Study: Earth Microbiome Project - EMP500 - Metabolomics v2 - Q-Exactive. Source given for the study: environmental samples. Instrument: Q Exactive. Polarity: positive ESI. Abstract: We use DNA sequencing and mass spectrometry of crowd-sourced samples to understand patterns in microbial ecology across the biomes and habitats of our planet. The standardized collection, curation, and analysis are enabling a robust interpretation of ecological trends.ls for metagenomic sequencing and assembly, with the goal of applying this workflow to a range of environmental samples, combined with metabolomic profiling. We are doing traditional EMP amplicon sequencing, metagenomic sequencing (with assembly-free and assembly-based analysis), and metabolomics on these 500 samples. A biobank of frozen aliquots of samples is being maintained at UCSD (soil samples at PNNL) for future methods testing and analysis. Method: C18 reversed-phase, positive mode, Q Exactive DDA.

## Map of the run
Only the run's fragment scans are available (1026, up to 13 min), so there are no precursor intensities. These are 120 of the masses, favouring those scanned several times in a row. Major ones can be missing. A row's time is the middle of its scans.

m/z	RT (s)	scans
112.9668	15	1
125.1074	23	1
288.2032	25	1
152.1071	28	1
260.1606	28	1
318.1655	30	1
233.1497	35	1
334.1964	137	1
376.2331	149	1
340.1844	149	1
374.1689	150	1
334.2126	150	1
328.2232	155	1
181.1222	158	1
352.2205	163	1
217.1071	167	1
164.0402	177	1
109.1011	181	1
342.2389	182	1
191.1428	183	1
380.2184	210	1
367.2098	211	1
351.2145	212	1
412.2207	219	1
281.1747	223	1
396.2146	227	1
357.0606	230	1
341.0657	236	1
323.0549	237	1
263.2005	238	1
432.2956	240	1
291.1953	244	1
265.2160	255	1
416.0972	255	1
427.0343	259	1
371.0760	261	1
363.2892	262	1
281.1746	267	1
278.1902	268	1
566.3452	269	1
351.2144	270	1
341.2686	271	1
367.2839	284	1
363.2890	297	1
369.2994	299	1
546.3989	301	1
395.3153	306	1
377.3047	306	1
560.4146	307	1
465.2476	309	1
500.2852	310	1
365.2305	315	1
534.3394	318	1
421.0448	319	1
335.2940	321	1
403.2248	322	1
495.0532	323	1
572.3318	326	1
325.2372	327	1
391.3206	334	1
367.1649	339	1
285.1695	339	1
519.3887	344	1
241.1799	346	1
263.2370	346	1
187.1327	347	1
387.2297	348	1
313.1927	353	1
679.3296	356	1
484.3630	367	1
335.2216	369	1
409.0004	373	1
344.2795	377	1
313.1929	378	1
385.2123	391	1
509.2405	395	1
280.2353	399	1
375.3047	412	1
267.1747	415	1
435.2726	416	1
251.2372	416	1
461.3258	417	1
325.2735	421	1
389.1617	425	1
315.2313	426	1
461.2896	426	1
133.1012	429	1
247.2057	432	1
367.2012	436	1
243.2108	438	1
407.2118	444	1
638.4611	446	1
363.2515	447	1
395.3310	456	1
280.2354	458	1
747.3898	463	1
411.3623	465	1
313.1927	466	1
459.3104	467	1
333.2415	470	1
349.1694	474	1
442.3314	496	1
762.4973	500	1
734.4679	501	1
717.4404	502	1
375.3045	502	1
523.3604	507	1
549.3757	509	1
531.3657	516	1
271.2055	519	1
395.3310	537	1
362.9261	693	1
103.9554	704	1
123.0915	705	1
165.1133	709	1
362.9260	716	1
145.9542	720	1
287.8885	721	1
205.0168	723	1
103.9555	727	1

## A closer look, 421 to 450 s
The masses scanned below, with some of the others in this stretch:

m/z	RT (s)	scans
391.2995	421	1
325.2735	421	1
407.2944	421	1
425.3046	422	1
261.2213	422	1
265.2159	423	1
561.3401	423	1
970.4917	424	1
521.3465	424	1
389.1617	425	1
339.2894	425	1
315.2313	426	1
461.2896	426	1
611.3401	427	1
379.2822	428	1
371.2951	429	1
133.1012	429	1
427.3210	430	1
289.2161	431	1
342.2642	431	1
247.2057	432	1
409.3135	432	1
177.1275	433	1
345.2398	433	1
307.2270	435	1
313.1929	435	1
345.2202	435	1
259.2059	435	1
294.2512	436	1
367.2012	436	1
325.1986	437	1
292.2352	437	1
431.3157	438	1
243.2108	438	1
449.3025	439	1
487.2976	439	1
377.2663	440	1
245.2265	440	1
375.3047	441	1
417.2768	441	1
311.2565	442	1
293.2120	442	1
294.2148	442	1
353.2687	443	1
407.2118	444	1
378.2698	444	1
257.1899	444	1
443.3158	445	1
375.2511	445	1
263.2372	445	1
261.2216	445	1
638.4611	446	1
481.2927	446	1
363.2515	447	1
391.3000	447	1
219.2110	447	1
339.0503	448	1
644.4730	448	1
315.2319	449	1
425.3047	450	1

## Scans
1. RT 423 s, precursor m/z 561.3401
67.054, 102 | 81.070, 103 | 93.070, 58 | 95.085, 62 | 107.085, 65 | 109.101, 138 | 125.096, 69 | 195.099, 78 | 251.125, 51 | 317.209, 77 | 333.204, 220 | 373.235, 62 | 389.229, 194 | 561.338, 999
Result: Candidate ion formulas, none certain: C30H50NaO8+, score 0.11. Low-mass fragments fit 125.096 C8H13O+, 109.101 C8H13+, 107.085 C8H11+, 81.070 C6H9+, 67.054 C5H7+.

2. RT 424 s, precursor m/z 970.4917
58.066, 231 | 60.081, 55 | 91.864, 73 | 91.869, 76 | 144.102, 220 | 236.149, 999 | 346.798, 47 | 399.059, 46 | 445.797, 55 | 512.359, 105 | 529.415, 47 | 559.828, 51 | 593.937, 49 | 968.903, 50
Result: Low-mass fragments fit 144.102 C7H14NO2+, 60.081 C3H10N+, 58.066 C3H8N+.

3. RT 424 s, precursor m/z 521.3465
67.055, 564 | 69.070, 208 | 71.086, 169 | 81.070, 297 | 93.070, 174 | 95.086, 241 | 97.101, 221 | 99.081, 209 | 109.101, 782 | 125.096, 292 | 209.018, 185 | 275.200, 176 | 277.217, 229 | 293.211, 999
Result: Candidate ion formulas, none certain: C30H49O7+, score 0.79. The first would be C30H48O7 as [M+H]+. Low-mass fragments fit 125.096 C8H13O+, 109.101 C8H13+, 95.086 C7H11+, 81.070 C6H9+, 67.055 C5H7+.

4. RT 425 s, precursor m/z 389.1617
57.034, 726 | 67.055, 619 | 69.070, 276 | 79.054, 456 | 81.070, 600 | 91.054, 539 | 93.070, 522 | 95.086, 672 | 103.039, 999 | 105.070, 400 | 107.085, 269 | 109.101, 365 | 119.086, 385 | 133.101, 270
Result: Candidate ion formulas, none certain: C18H29O7S+, score 0.18. Low-mass fragments fit 103.039 C4H7O3+, 95.086 C7H11+, 81.070 C6H9+, 67.055 C5H7+, 57.034 C3H5O+.

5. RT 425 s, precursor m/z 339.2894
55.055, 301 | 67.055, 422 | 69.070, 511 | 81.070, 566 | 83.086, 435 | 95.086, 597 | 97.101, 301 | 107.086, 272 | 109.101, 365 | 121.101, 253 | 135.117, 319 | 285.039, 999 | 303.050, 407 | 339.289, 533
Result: Fragments: 95.086 C7H11+, 81.070 C6H9+, 69.070 C5H9+. Composition C21H39O3+; not identified further. (p = 1.00)

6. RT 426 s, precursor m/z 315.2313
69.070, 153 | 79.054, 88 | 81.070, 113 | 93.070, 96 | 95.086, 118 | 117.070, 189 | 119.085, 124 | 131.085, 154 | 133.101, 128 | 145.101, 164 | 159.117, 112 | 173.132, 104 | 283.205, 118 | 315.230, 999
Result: Tentatively the lipid FA 20:5;O methyl ester (C21H32O3, [M+H-H2O]+). (p = 0.81)

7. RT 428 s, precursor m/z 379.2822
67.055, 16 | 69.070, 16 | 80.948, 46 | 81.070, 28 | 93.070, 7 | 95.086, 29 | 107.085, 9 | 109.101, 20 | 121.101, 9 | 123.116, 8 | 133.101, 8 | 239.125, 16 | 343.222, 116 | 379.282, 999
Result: Ion formula probably C21H40NaO4+. Another ion of the same compound would help confirm this.

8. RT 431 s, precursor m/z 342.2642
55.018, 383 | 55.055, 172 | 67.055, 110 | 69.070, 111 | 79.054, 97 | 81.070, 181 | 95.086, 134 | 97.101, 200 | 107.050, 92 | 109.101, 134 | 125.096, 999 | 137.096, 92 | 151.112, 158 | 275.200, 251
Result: Low-mass fragments fit 151.112 C10H15O+, 125.096 C8H13O+, 97.101 C7H13+, 81.070 C6H9+, 55.055 C4H7+.

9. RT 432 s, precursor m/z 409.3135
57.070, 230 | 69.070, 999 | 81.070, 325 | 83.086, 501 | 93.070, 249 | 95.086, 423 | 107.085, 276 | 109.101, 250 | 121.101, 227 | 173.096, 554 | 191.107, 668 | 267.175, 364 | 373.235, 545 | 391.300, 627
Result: Low-mass fragments fit 107.085 C8H11+, 95.086 C7H11+, 83.086 C6H11+, 81.070 C6H9+, 69.070 C5H9+.

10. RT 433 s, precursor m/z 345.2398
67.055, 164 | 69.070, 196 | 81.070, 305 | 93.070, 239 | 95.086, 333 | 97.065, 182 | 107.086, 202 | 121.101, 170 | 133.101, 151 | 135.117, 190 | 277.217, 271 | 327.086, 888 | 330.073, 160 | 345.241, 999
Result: Assigned product ions: 277.217 C18H29O2+, 95.086 C7H11+, 93.070 C7H9+, 81.070 C6H9+. C20H34NaO3+; most likely C20H34O3 as [M+Na]+. No structure assigned. (p = 0.97)

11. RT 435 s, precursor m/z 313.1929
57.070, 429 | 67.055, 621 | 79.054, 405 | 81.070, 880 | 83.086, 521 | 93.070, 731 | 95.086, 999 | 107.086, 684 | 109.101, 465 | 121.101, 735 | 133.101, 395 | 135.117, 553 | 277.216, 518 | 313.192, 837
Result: Candidate ion formulas, none certain: C17H30O3P+, score 0.22. Precursor loses HCl to 277.216. Low-mass fragments fit 107.086 C8H11+, 95.086 C7H11+, 93.070 C7H9+, 81.070 C6H9+, 67.055 C5H7+.

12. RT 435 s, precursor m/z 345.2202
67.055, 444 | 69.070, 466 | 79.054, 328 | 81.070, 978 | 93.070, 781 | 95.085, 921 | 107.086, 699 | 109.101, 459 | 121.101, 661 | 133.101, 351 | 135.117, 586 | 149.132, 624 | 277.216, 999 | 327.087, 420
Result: Low-mass fragments fit 149.132 C11H17+, 107.086 C8H11+, 95.085 C7H11+, 93.070 C7H9+, 81.070 C6H9+.

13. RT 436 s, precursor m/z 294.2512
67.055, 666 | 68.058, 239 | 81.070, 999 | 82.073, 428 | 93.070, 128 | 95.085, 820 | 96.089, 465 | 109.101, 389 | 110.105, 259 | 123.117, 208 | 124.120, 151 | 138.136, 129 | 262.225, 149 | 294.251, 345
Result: Ion formula probably C19H33O2+. The selected precursor is its M+1 isotope peak. (p = 0.78)

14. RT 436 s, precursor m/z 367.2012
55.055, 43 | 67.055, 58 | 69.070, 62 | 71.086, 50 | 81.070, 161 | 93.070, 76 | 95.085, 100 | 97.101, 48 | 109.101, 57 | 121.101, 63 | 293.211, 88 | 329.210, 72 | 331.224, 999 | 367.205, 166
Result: Precursor loses HCl to 331.224. Low-mass fragments fit 95.085 C7H11+, 93.070 C7H9+, 81.070 C6H9+, 69.070 C5H9+, 67.055 C5H7+.

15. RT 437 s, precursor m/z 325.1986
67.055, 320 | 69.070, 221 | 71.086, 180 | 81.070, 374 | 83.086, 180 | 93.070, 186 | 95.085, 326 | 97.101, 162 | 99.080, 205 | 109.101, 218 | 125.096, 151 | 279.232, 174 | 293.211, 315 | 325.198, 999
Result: Ion formula probably C16H30NaO5+. The call may need more than this one scan. (p = 0.62)

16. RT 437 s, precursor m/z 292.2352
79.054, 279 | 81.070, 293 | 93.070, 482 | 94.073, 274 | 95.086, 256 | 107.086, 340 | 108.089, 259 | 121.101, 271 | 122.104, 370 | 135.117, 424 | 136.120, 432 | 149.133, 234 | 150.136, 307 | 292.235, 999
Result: Composition C19H31O2+; not identified further. (p = 0.98) Class: Fatty Acyls. The selected precursor is its M+1 isotope peak.

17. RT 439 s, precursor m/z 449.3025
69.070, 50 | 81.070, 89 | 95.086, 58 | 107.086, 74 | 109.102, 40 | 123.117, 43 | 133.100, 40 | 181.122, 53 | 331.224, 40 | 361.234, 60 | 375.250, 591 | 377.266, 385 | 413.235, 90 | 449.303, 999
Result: Ion formula probably C28H42NaO3+. Another ion of the same compound would help confirm this.

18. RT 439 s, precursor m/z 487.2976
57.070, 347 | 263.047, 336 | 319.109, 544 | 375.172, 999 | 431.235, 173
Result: Assigned ions: 375.172 C21H28O4P+, 319.109 C17H20O4P+, 57.070 C4H9+. [M+H]+ of C29H43O4P; best candidate, uncertain: CC(C)(C)c1cc2c(c(C(C)(C)C)c1)OP(=O)(O)Oc1c(cc(C(C)(C)C)cc1C(C)(C)C)C2. (p = 0.54).
Ranked candidates for C29H43O4P [M+H]+:
- CC(C)(C)c1cc2c(c(C(C)(C)C)c1)OP(=O)(O)Oc1c(cc(C(C)(C)C)cc1C(C)(C)C)C2, p=54%
- CC(C)(C)c1ccc2c(C(C)(C)C)c1Cc1c(C(C)(C)C)ccc(c1C(C)(C)C)OP(=O)(O)O2, p=4%
- COP1(=O)Oc2c(cc(C(C)(C)C)cc2C(C)(C)C)-c2cc(C(C)(C)C)cc(C(C)(C)C)c2O1, p=4%
- CC(C)(C)c1cc2c(c(C(C)(C)C)c1)Cc1c(cc(C(C)(C)C)cc1C(C)(C)C)OP(=O)(O)O2, p=4%
- none of these, p=34%

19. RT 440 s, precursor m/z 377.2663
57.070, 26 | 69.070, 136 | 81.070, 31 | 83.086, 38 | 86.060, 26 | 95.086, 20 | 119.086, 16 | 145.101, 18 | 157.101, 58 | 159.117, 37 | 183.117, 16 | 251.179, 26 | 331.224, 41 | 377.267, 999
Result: Precursor loses C2H6O to 331.224. Low-mass fragments fit 159.117 C12H15+, 157.101 C12H13+, 83.086 C6H11+, 81.070 C6H9+, 69.070 C5H9+.

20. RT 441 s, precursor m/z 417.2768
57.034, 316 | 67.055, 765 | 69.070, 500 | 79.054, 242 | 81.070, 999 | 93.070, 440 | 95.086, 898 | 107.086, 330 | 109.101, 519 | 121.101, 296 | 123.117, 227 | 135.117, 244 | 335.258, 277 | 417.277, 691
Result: Ion formula probably C27H38NaO2+. Another ion of the same compound would help confirm this. (p = 0.76)

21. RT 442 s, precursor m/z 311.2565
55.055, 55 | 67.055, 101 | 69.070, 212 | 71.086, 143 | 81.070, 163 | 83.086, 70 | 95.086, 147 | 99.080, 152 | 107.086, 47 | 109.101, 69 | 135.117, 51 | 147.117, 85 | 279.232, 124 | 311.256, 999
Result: Low-mass fragments fit 99.080 C6H11O+, 95.086 C7H11+, 81.070 C6H9+, 71.086 C5H11+, 69.070 C5H9+.

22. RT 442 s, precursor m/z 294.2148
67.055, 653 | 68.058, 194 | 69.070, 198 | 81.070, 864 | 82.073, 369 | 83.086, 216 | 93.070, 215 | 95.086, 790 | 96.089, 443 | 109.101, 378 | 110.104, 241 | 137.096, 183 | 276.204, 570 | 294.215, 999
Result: Composition C18H29O3+; not identified further. The selected precursor is its M+1 isotope peak. (p = 0.98)

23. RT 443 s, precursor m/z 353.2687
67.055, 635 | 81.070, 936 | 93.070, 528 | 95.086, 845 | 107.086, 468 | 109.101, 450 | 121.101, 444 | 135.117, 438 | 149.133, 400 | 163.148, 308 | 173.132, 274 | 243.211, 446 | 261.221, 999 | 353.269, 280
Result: Tentatively the lipid MG 18:3 (C21H36O4, [M+H]+). (p = 0.57)

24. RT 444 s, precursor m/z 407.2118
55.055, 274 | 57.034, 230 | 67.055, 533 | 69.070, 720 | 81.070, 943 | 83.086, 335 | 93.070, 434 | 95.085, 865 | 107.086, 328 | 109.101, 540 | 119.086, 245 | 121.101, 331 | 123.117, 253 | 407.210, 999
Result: Low-mass fragments fit 109.101 C8H13+, 95.085 C7H11+, 81.070 C6H9+, 69.070 C5H9+, 67.055 C5H7+.

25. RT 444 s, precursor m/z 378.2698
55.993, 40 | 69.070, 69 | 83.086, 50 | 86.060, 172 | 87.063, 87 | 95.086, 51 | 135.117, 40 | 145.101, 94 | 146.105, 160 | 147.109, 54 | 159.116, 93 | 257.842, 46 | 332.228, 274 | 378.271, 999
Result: Precursor loses C2H6O to 332.228. Low-mass fragments fit 145.101 C11H13+, 95.086 C7H11+, 86.060 C4H8NO+, 83.086 C6H11+, 69.070 C5H9+.

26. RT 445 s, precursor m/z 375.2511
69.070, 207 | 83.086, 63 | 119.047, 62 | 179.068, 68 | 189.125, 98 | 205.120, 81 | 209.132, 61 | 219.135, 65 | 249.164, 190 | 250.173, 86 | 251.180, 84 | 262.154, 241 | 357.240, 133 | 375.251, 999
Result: Assigned product ions: 357.240 C21H34NaO3+, 251.180 C19H23+, 189.125 C11H18NaO+, 69.070 C5H9+. Tentatively the lipid FA 20:3;O2 methyl ester (C21H36O4, [M+Na]+). (p = 0.50)

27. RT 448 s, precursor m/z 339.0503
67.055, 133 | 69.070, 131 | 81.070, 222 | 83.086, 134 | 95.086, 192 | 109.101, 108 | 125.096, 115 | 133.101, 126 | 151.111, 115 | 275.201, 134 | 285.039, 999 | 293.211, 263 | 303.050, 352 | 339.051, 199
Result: Candidate ion formulas, none certain: C10H17N2O7P2+, score 0.11. Low-mass fragments fit 95.086 C7H11+, 83.086 C6H11+, 81.070 C6H9+, 69.070 C5H9+, 67.055 C5H7+.

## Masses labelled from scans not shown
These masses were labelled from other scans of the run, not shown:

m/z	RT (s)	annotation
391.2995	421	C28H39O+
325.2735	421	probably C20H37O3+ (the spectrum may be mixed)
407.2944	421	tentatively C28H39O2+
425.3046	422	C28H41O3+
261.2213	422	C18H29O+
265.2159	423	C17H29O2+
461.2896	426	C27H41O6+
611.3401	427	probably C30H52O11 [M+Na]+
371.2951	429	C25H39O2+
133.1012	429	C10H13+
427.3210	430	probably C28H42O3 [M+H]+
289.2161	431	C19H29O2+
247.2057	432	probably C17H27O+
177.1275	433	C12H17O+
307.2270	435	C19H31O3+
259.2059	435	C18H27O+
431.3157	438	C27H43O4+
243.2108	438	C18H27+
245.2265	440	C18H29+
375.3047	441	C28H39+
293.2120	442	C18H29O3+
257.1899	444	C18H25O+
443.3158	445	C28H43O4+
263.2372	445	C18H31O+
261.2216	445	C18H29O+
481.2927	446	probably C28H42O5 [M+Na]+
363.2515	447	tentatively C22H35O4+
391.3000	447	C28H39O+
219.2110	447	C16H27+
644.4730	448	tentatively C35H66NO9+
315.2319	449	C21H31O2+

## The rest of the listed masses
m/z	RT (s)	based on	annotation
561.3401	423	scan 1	unlabelled
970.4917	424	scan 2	unlabelled
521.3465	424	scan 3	unlabelled
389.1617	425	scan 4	unlabelled
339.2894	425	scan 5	C21H39O3+
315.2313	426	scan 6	tentatively FA 20:5;O methyl ester, C21H32O3 [M+H-H2O]+
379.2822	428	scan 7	tentatively C21H40NaO4+
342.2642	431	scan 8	unlabelled
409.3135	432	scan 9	unlabelled
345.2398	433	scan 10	probably C20H34O3 [M+Na]+
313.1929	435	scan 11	unlabelled
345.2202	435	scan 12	unlabelled
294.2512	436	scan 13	perhaps an isotope peak of C19H33O2+
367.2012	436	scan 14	unlabelled
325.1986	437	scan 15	tentatively C16H30NaO5+
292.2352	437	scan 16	perhaps an isotope peak of C19H31O2+
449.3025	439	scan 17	tentatively C28H42NaO3+
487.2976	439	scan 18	tentatively CC(C)(C)c1cc2c(c(C(C)(C)C)c1)OP(=O)(O)Oc1c(cc(C(C)(C)C)cc1C(C)(C)C)C2, C29H43O4P [M+H]+, usually a lab contaminant
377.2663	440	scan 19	unlabelled
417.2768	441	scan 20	tentatively C27H38NaO2+
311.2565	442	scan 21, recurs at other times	unlabelled (perhaps background, or a peak's tail)
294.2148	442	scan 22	perhaps an isotope peak of C18H29O3+
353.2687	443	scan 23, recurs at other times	tentatively MG 18:3, C21H36O4 [M+H]+ (perhaps background, or a peak's tail)
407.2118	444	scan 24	unlabelled
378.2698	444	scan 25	unlabelled
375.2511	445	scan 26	tentatively FA 20:3;O2 methyl ester, C21H36O4 [M+Na]+
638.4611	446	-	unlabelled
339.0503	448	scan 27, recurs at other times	unlabelled (perhaps background, or a peak's tail)
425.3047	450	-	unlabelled